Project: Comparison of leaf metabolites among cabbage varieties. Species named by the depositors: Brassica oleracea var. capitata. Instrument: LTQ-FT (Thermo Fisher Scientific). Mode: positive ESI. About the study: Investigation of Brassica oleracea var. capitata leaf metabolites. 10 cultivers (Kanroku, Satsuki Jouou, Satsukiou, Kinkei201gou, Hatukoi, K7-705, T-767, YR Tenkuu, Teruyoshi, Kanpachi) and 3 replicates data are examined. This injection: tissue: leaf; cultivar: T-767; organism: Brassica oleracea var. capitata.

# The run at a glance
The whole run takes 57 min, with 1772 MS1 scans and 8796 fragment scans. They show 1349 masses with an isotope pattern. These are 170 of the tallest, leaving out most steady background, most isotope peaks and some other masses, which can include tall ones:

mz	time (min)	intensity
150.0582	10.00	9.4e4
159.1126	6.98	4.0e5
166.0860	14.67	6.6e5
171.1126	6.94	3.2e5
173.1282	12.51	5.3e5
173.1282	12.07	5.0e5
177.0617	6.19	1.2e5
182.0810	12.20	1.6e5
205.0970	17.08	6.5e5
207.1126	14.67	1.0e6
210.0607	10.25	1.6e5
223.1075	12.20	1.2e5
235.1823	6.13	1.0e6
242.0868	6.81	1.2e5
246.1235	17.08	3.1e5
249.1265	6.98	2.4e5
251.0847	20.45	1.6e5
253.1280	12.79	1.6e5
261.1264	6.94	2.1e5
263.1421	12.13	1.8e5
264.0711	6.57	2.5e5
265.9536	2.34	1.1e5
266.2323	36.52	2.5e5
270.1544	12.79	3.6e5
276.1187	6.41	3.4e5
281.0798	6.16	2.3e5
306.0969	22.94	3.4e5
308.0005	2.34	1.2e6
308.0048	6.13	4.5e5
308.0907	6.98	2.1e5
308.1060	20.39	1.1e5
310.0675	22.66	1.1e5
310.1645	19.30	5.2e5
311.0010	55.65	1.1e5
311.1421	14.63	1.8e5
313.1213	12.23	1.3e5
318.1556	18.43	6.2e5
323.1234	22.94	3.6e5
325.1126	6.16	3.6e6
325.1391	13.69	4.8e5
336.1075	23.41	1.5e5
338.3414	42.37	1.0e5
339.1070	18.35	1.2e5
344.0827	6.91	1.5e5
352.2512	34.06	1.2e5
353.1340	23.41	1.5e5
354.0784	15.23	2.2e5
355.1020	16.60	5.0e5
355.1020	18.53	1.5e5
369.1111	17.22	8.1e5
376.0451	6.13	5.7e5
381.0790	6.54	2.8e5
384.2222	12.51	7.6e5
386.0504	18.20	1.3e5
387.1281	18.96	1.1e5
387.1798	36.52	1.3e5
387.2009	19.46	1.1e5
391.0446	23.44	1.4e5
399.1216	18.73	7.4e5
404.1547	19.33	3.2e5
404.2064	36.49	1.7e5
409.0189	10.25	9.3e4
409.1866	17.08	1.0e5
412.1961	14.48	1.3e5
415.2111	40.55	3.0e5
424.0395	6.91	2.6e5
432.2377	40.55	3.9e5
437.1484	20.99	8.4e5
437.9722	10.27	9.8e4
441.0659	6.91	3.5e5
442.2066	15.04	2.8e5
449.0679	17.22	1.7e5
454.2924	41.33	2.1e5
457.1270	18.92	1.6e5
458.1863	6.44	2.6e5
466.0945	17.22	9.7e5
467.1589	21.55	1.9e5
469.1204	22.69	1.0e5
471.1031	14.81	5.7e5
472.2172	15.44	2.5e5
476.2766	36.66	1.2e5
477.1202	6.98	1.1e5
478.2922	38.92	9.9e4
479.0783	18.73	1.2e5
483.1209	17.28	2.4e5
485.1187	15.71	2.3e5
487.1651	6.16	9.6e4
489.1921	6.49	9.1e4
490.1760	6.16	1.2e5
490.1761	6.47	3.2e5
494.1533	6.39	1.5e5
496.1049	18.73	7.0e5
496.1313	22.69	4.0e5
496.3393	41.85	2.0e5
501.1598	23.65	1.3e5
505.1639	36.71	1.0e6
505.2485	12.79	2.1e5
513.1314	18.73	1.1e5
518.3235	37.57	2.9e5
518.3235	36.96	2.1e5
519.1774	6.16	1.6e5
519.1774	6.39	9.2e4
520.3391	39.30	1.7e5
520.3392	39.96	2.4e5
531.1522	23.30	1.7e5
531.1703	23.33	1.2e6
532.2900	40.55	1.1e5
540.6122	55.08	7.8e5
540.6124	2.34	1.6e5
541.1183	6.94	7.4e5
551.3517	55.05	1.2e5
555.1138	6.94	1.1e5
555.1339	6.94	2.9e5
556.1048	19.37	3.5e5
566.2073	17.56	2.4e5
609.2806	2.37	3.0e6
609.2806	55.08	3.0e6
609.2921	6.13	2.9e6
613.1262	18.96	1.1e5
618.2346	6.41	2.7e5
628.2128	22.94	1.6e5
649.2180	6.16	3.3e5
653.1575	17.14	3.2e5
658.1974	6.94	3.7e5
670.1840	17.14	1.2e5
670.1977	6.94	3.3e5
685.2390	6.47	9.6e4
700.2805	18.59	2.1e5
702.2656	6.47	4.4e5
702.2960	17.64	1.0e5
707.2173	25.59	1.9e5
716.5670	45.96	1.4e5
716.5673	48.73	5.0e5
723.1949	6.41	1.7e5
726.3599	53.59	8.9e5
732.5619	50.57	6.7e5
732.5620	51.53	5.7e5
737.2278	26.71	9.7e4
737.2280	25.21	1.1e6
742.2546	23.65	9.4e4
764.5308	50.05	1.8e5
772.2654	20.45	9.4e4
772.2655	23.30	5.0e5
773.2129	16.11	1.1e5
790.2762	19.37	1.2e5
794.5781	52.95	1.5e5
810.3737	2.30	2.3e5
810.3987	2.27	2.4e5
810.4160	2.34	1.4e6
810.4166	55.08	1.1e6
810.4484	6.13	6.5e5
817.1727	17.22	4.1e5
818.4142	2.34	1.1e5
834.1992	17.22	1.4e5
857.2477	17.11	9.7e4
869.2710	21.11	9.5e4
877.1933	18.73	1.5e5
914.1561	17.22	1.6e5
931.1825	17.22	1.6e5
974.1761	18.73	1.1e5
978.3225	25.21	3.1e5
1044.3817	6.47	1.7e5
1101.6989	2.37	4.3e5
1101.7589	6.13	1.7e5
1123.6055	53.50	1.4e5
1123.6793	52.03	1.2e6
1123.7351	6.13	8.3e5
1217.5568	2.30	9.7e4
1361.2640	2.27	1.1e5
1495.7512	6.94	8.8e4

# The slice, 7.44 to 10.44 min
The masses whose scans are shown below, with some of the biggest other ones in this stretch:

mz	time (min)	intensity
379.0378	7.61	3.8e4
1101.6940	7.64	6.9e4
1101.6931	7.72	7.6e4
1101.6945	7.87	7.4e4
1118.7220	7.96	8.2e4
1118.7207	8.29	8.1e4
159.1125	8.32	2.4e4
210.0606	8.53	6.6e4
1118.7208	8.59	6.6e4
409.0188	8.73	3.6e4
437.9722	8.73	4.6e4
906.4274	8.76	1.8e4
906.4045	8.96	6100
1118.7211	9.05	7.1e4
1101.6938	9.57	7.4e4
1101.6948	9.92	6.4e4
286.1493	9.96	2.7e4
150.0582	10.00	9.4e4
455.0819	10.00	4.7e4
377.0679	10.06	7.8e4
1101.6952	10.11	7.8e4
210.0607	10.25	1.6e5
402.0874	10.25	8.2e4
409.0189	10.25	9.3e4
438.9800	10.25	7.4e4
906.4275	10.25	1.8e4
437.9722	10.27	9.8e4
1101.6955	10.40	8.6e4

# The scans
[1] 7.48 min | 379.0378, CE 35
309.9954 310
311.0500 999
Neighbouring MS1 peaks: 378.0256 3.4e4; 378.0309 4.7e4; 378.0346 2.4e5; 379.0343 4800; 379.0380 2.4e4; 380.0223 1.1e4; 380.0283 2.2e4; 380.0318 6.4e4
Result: Reads as inorganic or metal-containing ion. This scan alone may not settle the call.

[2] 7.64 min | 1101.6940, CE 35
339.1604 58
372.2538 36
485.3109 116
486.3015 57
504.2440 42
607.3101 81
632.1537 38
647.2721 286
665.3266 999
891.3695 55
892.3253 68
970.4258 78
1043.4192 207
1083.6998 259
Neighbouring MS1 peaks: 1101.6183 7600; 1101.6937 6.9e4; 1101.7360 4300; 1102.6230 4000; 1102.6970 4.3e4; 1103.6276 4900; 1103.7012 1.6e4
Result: [M+H]+ of C60H92N8O11; a weak lead is Aureobasidin A, CCC(C)C1NC(=O)C2CCCN2C(=O)C(Cc2ccccc2)N(C)C(=O)C(Cc2ccccc2)NC(=O)C(C(C)C)N(C)C(=O)C(C(C)CC)OC(=O)C(C(C)(C)O)N(C)C(=O)C(CC(C)C)NC(=O)C(C(C)C)N(C)C1=O or something close to it.

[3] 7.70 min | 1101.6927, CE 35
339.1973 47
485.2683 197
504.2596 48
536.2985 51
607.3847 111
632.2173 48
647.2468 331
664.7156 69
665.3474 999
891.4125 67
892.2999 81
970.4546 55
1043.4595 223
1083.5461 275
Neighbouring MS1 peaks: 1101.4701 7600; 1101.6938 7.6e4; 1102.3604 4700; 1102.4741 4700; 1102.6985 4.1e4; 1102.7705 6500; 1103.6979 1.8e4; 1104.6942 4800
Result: [M+H]+ of C60H92N8O11; a weak lead is Aureobasidin A, CCC(C)C1NC(=O)C2CCCN2C(=O)C(Cc2ccccc2)N(C)C(=O)C(Cc2ccccc2)NC(=O)C(C(C)C)N(C)C(=O)C(C(C)CC)OC(=O)C(C(C)(C)O)N(C)C(=O)C(CC(C)C)NC(=O)C(C(C)C)N(C)C1=O or something close to it.

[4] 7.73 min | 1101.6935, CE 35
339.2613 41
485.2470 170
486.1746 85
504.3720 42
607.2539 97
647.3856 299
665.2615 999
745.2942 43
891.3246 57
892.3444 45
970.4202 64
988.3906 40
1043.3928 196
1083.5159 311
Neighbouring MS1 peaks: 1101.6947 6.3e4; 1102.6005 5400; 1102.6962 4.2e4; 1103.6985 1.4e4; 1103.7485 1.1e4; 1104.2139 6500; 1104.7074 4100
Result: [M+H]+ of C60H92N8O11; a weak lead is Aureobasidin A, CCC(C)C1NC(=O)C2CCCN2C(=O)C(Cc2ccccc2)N(C)C(=O)C(Cc2ccccc2)NC(=O)C(C(C)C)N(C)C(=O)C(C(C)CC)OC(=O)C(C(C)(C)O)N(C)C(=O)C(CC(C)C)NC(=O)C(C(C)C)N(C)C1=O or something close to it.
Structure candidates for C60H92N8O11 [M+H]+, most likely first:
Aureobasidin A, CCC(C)C1NC(=O)C2CCCN2C(=O)C(Cc2ccccc2)N(C)C(=O)C(Cc2ccccc2)NC(=O)C(C(C)C)N(C)C(=O)C(C(C)CC)OC(=O)C(C(C)(C)O)N(C)C(=O)C(CC(C)C)NC(=O)C(C(C)C)N(C)C1=O 32%
something else 68%

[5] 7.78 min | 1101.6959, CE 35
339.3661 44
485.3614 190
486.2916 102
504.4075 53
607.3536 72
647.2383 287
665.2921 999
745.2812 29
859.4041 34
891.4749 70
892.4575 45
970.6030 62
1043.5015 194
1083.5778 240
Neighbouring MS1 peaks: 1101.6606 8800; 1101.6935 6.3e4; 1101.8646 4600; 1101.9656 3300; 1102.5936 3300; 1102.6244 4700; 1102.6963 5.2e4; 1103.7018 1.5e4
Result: [M+H]+ of C60H92N8O11; a weak lead is Aureobasidin A, CCC(C)C1NC(=O)C2CCCN2C(=O)C(Cc2ccccc2)N(C)C(=O)C(Cc2ccccc2)NC(=O)C(C(C)C)N(C)C(=O)C(C(C)CC)OC(=O)C(C(C)(C)O)N(C)C(=O)C(CC(C)C)NC(=O)C(C(C)C)N(C)C1=O or something close to it.

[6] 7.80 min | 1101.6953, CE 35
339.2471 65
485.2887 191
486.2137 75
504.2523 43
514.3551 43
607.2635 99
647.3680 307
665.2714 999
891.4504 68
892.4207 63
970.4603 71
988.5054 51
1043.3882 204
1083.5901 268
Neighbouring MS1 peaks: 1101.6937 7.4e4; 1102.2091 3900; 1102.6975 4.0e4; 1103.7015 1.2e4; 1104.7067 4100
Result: [M+H]+ of C60H92N8O11; a weak lead is Aureobasidin A, CCC(C)C1NC(=O)C2CCCN2C(=O)C(Cc2ccccc2)N(C)C(=O)C(Cc2ccccc2)NC(=O)C(C(C)C)N(C)C(=O)C(C(C)CC)OC(=O)C(C(C)(C)O)N(C)C(=O)C(CC(C)C)NC(=O)C(C(C)C)N(C)C1=O or something close to it.
Structure candidates for C60H92N8O11 [M+H]+, most likely first:
Aureobasidin A, CCC(C)C1NC(=O)C2CCCN2C(=O)C(Cc2ccccc2)N(C)C(=O)C(Cc2ccccc2)NC(=O)C(C(C)C)N(C)C(=O)C(C(C)CC)OC(=O)C(C(C)(C)O)N(C)C(=O)C(CC(C)C)NC(=O)C(C(C)C)N(C)C1=O 32%
something else 68%

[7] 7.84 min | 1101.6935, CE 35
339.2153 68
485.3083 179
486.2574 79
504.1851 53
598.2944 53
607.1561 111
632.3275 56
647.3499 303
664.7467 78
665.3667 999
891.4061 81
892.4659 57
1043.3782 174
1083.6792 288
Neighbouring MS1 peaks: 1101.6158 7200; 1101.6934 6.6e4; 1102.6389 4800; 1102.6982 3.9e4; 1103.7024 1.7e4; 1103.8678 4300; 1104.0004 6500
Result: [M+H]+ of C60H92N8O11; a weak lead is Aureobasidin A, CCC(C)C1NC(=O)C2CCCN2C(=O)C(Cc2ccccc2)N(C)C(=O)C(Cc2ccccc2)NC(=O)C(C(C)C)N(C)C(=O)C(C(C)CC)OC(=O)C(C(C)(C)O)N(C)C(=O)C(CC(C)C)NC(=O)C(C(C)C)N(C)C1=O or something close to it. This scan alone may not settle the call.
Peaks:
1083.6792: C60H91N8O10+ (loss of H2O)
607.1561: C26H23N8O10+

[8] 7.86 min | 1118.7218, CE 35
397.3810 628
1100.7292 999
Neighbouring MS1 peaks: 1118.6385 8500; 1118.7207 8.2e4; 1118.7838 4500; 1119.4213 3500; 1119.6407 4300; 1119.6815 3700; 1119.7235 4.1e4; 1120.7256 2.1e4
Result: Tentative composition C60H96N9O11+. Another ion of the same compound would help confirm this. Some main peaks are unassigned, so the spectrum may be mixed.

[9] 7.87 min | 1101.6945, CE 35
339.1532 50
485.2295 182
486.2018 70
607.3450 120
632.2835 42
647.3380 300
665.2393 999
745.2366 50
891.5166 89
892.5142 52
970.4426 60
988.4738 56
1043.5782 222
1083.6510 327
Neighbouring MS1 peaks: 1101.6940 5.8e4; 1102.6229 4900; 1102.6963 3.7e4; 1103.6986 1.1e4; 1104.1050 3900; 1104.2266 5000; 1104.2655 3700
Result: [M+H]+ of C60H92N8O11; a weak lead is Aureobasidin A, CCC(C)C1NC(=O)C2CCCN2C(=O)C(Cc2ccccc2)N(C)C(=O)C(Cc2ccccc2)NC(=O)C(C(C)C)N(C)C(=O)C(C(C)CC)OC(=O)C(C(C)(C)O)N(C)C(=O)C(CC(C)C)NC(=O)C(C(C)C)N(C)C1=O or something close to it. This scan alone may not settle the call.
Peaks:
665.2393: C33H37N4O11+

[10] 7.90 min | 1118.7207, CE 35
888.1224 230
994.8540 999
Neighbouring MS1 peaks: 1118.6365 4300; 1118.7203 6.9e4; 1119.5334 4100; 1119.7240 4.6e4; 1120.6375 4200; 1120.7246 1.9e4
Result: Tentative composition C60H96N9O11+. Another ion of the same compound would help confirm this. Some main peaks are unassigned, so the spectrum may be mixed.

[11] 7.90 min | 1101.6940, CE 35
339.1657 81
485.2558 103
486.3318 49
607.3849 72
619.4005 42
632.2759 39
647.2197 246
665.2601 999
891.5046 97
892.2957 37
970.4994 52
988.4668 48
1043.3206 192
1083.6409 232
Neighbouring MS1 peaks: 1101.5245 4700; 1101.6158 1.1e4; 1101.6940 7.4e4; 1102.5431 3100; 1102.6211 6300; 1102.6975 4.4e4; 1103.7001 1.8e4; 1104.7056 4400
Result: [M+H]+ of C60H92N8O11; a weak lead is Aureobasidin A, CCC(C)C1NC(=O)C2CCCN2C(=O)C(Cc2ccccc2)N(C)C(=O)C(Cc2ccccc2)NC(=O)C(C(C)C)N(C)C(=O)C(C(C)CC)OC(=O)C(C(C)(C)O)N(C)C(=O)C(CC(C)C)NC(=O)C(C(C)C)N(C)C1=O or something close to it. This scan alone may not settle the call.
Peaks:
665.2601: C32H37N6O10+

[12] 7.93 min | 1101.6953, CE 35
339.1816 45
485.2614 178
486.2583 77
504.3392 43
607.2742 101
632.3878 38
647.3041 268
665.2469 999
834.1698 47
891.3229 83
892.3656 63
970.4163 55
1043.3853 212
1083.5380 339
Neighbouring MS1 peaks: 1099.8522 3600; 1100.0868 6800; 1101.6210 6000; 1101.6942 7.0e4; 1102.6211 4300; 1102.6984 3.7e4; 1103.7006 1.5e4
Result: [M+H]+ of C60H92N8O11; a weak lead is Aureobasidin A, CCC(C)C1NC(=O)C2CCCN2C(=O)C(Cc2ccccc2)N(C)C(=O)C(Cc2ccccc2)NC(=O)C(C(C)C)N(C)C(=O)C(C(C)CC)OC(=O)C(C(C)(C)O)N(C)C(=O)C(CC(C)C)NC(=O)C(C(C)C)N(C)C1=O or something close to it.
Peaks:
665.2469: C33H37N4O11+

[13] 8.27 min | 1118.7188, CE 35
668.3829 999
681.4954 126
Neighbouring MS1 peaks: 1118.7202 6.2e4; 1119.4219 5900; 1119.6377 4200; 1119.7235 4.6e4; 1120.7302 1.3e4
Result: Tentative composition C60H96N9O11+. Another ion of the same compound would help confirm this.

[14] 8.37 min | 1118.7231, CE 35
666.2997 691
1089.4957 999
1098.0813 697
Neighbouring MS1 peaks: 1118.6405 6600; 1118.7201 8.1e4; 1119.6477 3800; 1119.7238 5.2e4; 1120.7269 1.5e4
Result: Tentative composition C60H96N9O11+. Another ion of the same compound would help confirm this. Some main peaks are unassigned, so the spectrum may be mixed.

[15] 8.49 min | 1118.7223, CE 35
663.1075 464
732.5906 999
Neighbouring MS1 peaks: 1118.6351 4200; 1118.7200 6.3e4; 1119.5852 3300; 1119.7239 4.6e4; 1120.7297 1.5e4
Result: Tentative composition C60H96N9O11+. Another ion of the same compound would help confirm this.

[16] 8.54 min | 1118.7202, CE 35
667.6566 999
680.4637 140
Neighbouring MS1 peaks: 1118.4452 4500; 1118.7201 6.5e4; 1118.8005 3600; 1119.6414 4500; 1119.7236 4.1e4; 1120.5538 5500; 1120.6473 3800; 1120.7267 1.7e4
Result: Tentative composition C60H96N9O11+. Another ion of the same compound would help confirm this.

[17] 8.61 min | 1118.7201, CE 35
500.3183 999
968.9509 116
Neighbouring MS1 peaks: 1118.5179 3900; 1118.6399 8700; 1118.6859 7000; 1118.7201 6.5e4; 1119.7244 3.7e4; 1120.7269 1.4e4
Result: Tentative composition C60H96N9O11+. Another ion of the same compound would help confirm this.

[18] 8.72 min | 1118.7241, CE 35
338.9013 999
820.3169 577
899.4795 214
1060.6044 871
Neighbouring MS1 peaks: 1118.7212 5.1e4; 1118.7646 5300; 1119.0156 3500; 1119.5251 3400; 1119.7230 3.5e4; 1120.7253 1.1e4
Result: Tentative composition C60H96N9O11+. Another ion of the same compound would help confirm this. Some main peaks are unassigned, so the spectrum may be mixed.

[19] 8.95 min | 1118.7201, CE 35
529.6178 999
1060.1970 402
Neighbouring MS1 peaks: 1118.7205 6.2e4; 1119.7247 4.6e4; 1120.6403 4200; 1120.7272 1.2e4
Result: Tentative composition C60H96N9O11+. Another ion of the same compound would help confirm this. Some main peaks are unassigned, so the spectrum may be mixed.

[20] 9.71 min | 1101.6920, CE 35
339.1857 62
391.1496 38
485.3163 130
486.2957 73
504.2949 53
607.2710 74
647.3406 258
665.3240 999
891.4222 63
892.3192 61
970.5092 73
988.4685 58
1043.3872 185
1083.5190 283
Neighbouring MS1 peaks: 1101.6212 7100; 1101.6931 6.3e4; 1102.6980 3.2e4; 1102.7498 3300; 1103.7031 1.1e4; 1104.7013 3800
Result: [M+H]+ of C60H92N8O11; a weak lead is Aureobasidin A, CCC(C)C1NC(=O)C2CCCN2C(=O)C(Cc2ccccc2)N(C)C(=O)C(Cc2ccccc2)NC(=O)C(C(C)C)N(C)C(=O)C(C(C)CC)OC(=O)C(C(C)(C)O)N(C)C(=O)C(CC(C)C)NC(=O)C(C(C)C)N(C)C1=O or something close to it.

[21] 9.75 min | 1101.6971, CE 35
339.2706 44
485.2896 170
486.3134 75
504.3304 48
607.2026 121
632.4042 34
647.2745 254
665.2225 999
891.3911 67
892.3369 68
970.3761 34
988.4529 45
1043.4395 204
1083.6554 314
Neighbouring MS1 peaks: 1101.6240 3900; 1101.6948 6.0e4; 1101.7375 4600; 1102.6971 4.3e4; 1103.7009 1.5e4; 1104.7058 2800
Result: [M+H]+ of C60H92N8O11; a weak lead is Aureobasidin A, CCC(C)C1NC(=O)C2CCCN2C(=O)C(Cc2ccccc2)N(C)C(=O)C(Cc2ccccc2)NC(=O)C(C(C)C)N(C)C(=O)C(C(C)CC)OC(=O)C(C(C)(C)O)N(C)C(=O)C(CC(C)C)NC(=O)C(C(C)C)N(C)C1=O or something close to it. Class: Peptidomimetics. This scan alone may not settle the call.
Peaks:
665.2225: C31H33N6O11+
607.2026: C30H31N4O10+

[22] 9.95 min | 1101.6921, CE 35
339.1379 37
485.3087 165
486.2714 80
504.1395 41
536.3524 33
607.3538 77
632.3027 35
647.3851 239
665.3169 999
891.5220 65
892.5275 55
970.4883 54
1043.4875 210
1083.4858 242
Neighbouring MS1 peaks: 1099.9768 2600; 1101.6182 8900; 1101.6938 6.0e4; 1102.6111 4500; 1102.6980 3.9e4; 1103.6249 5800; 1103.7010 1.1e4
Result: [M+H]+ of C60H92N8O11; a weak lead is Aureobasidin A, CCC(C)C1NC(=O)C2CCCN2C(=O)C(Cc2ccccc2)N(C)C(=O)C(Cc2ccccc2)NC(=O)C(C(C)C)N(C)C(=O)C(C(C)CC)OC(=O)C(C(C)(C)O)N(C)C(=O)C(CC(C)C)NC(=O)C(C(C)C)N(C)C1=O or something close to it.
Peaks:
891.5220: C48H71N6O10+

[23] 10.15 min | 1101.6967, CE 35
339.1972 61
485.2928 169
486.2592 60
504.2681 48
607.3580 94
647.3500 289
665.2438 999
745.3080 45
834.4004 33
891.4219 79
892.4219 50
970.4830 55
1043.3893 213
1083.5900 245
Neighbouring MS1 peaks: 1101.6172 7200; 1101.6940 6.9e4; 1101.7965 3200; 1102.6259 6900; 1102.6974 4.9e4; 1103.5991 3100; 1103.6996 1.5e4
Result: [M+H]+ of C60H92N8O11; a weak lead is Aureobasidin A, CCC(C)C1NC(=O)C2CCCN2C(=O)C(Cc2ccccc2)N(C)C(=O)C(Cc2ccccc2)NC(=O)C(C(C)C)N(C)C(=O)C(C(C)CC)OC(=O)C(C(C)(C)O)N(C)C(=O)C(CC(C)C)NC(=O)C(C(C)C)N(C)C1=O or something close to it.
Peaks:
745.3080: C39H45N4O11+
665.2438: C33H37N4O11+

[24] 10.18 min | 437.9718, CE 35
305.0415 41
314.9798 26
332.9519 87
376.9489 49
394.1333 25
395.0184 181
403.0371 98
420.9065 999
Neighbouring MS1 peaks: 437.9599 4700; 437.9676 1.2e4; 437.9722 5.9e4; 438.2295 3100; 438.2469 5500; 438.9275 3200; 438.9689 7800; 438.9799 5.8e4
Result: Reads as inorganic or metal-containing ion. This scan alone may not settle the call.

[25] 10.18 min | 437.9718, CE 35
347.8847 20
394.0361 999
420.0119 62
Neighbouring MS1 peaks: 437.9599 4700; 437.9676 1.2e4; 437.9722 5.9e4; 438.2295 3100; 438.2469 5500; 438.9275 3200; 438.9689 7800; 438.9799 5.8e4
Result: Reads as inorganic or metal-containing ion. This scan alone may not settle the call.

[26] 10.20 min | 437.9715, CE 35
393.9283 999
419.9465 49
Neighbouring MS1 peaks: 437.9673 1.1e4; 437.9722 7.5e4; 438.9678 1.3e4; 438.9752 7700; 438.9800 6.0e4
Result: Reads as inorganic or metal-containing ion.

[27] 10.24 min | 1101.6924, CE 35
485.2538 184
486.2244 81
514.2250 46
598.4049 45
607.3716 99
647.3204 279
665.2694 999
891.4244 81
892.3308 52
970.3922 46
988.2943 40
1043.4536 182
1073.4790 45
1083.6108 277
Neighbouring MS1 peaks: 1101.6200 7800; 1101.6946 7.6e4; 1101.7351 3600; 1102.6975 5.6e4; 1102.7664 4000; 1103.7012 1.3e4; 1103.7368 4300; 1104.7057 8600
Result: [M+H]+ of C60H92N8O11; a weak lead is Aureobasidin A, CCC(C)C1NC(=O)C2CCCN2C(=O)C(Cc2ccccc2)N(C)C(=O)C(Cc2ccccc2)NC(=O)C(C(C)C)N(C)C(=O)C(C(C)CC)OC(=O)C(C(C)(C)O)N(C)C(=O)C(CC(C)C)NC(=O)C(C(C)C)N(C)C1=O or something close to it.

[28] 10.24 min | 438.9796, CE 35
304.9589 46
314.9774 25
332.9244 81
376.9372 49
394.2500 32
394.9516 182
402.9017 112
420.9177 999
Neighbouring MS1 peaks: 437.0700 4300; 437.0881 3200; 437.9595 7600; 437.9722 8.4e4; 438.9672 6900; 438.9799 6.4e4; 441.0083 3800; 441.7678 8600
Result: Reads as inorganic or metal-containing ion.

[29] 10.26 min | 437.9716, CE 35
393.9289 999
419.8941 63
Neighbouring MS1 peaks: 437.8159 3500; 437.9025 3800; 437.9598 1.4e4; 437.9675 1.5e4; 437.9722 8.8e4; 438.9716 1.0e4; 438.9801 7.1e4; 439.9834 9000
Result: Reads as inorganic or metal-containing ion. This scan alone may not settle the call.

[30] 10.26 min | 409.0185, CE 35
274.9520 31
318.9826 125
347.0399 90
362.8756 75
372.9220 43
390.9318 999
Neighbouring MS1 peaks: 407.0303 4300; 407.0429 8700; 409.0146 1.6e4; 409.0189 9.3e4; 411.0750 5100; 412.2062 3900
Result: Reads as inorganic or metal-containing ion.

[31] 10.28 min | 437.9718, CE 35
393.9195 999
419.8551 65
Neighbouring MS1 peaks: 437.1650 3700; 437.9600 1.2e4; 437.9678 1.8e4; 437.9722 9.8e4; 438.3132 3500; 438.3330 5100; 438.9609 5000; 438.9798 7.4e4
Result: Reads as inorganic or metal-containing ion. This scan alone may not settle the call.

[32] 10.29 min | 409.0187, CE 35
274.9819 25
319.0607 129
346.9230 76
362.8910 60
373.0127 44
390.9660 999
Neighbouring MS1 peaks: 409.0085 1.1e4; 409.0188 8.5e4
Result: Reads as inorganic or metal-containing ion. This scan alone may not settle the call.

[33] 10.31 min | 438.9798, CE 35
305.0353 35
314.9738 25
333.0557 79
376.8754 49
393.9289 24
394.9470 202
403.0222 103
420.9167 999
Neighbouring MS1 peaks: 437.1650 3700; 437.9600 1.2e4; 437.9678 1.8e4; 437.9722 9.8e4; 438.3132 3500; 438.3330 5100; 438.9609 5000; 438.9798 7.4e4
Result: Reads as inorganic or metal-containing ion. This scan alone may not settle the call.

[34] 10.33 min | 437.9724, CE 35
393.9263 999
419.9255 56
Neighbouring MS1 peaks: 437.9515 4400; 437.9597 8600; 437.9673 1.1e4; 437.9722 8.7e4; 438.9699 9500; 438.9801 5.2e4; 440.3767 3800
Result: Reads as inorganic or metal-containing ion. This scan alone may not settle the call.

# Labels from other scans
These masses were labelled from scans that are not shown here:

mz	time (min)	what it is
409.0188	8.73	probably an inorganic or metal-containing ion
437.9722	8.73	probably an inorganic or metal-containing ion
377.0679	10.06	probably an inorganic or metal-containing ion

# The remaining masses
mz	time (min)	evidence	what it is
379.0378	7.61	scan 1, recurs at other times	probably an inorganic or metal-containing ion (perhaps background, or a peak's tail)
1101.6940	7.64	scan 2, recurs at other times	tentatively Aureobasidin A or an isomer, C60H92N8O11 [M+H]+ (perhaps background, or a peak's tail)
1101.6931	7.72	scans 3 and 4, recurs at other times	tentatively Aureobasidin A or an isomer, C60H92N8O11 [M+H]+ (perhaps background, or a peak's tail)
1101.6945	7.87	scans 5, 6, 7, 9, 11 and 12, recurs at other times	tentatively Aureobasidin A or an isomer, C60H92N8O11 [M+H]+ (perhaps background, or a peak's tail)
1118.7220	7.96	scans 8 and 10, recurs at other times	tentatively C60H96N9O11+ (the spectrum may be mixed) (perhaps background, or a peak's tail)
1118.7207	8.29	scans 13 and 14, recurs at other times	tentatively C60H96N9O11+ (perhaps background, or a peak's tail)
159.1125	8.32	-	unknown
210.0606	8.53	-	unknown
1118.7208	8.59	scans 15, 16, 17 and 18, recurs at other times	tentatively C60H96N9O11+ (perhaps background, or a peak's tail)
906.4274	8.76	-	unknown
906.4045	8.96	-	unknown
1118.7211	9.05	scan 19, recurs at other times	tentatively C60H96N9O11+ (the spectrum may be mixed) (perhaps background, or a peak's tail)
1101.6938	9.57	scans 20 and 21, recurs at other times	tentatively Aureobasidin A or an isomer, C60H92N8O11 [M+H]+ (perhaps background, or a peak's tail)
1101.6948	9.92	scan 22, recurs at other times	tentatively Aureobasidin A or an isomer, C60H92N8O11 [M+H]+ (perhaps background, or a peak's tail)
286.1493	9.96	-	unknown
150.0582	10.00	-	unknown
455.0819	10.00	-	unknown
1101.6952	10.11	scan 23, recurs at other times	tentatively Aureobasidin A or an isomer, C60H92N8O11 [M+H]+ (perhaps background, or a peak's tail)
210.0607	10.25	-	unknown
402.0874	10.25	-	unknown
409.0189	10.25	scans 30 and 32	probably an inorganic or metal-containing ion
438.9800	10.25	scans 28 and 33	probably an inorganic or metal-containing ion
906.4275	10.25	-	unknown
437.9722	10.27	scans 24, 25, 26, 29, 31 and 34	probably an inorganic or metal-containing ion
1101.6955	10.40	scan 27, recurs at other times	tentatively Aureobasidin A or an isomer, C60H92N8O11 [M+H]+ (perhaps background, or a peak's tail)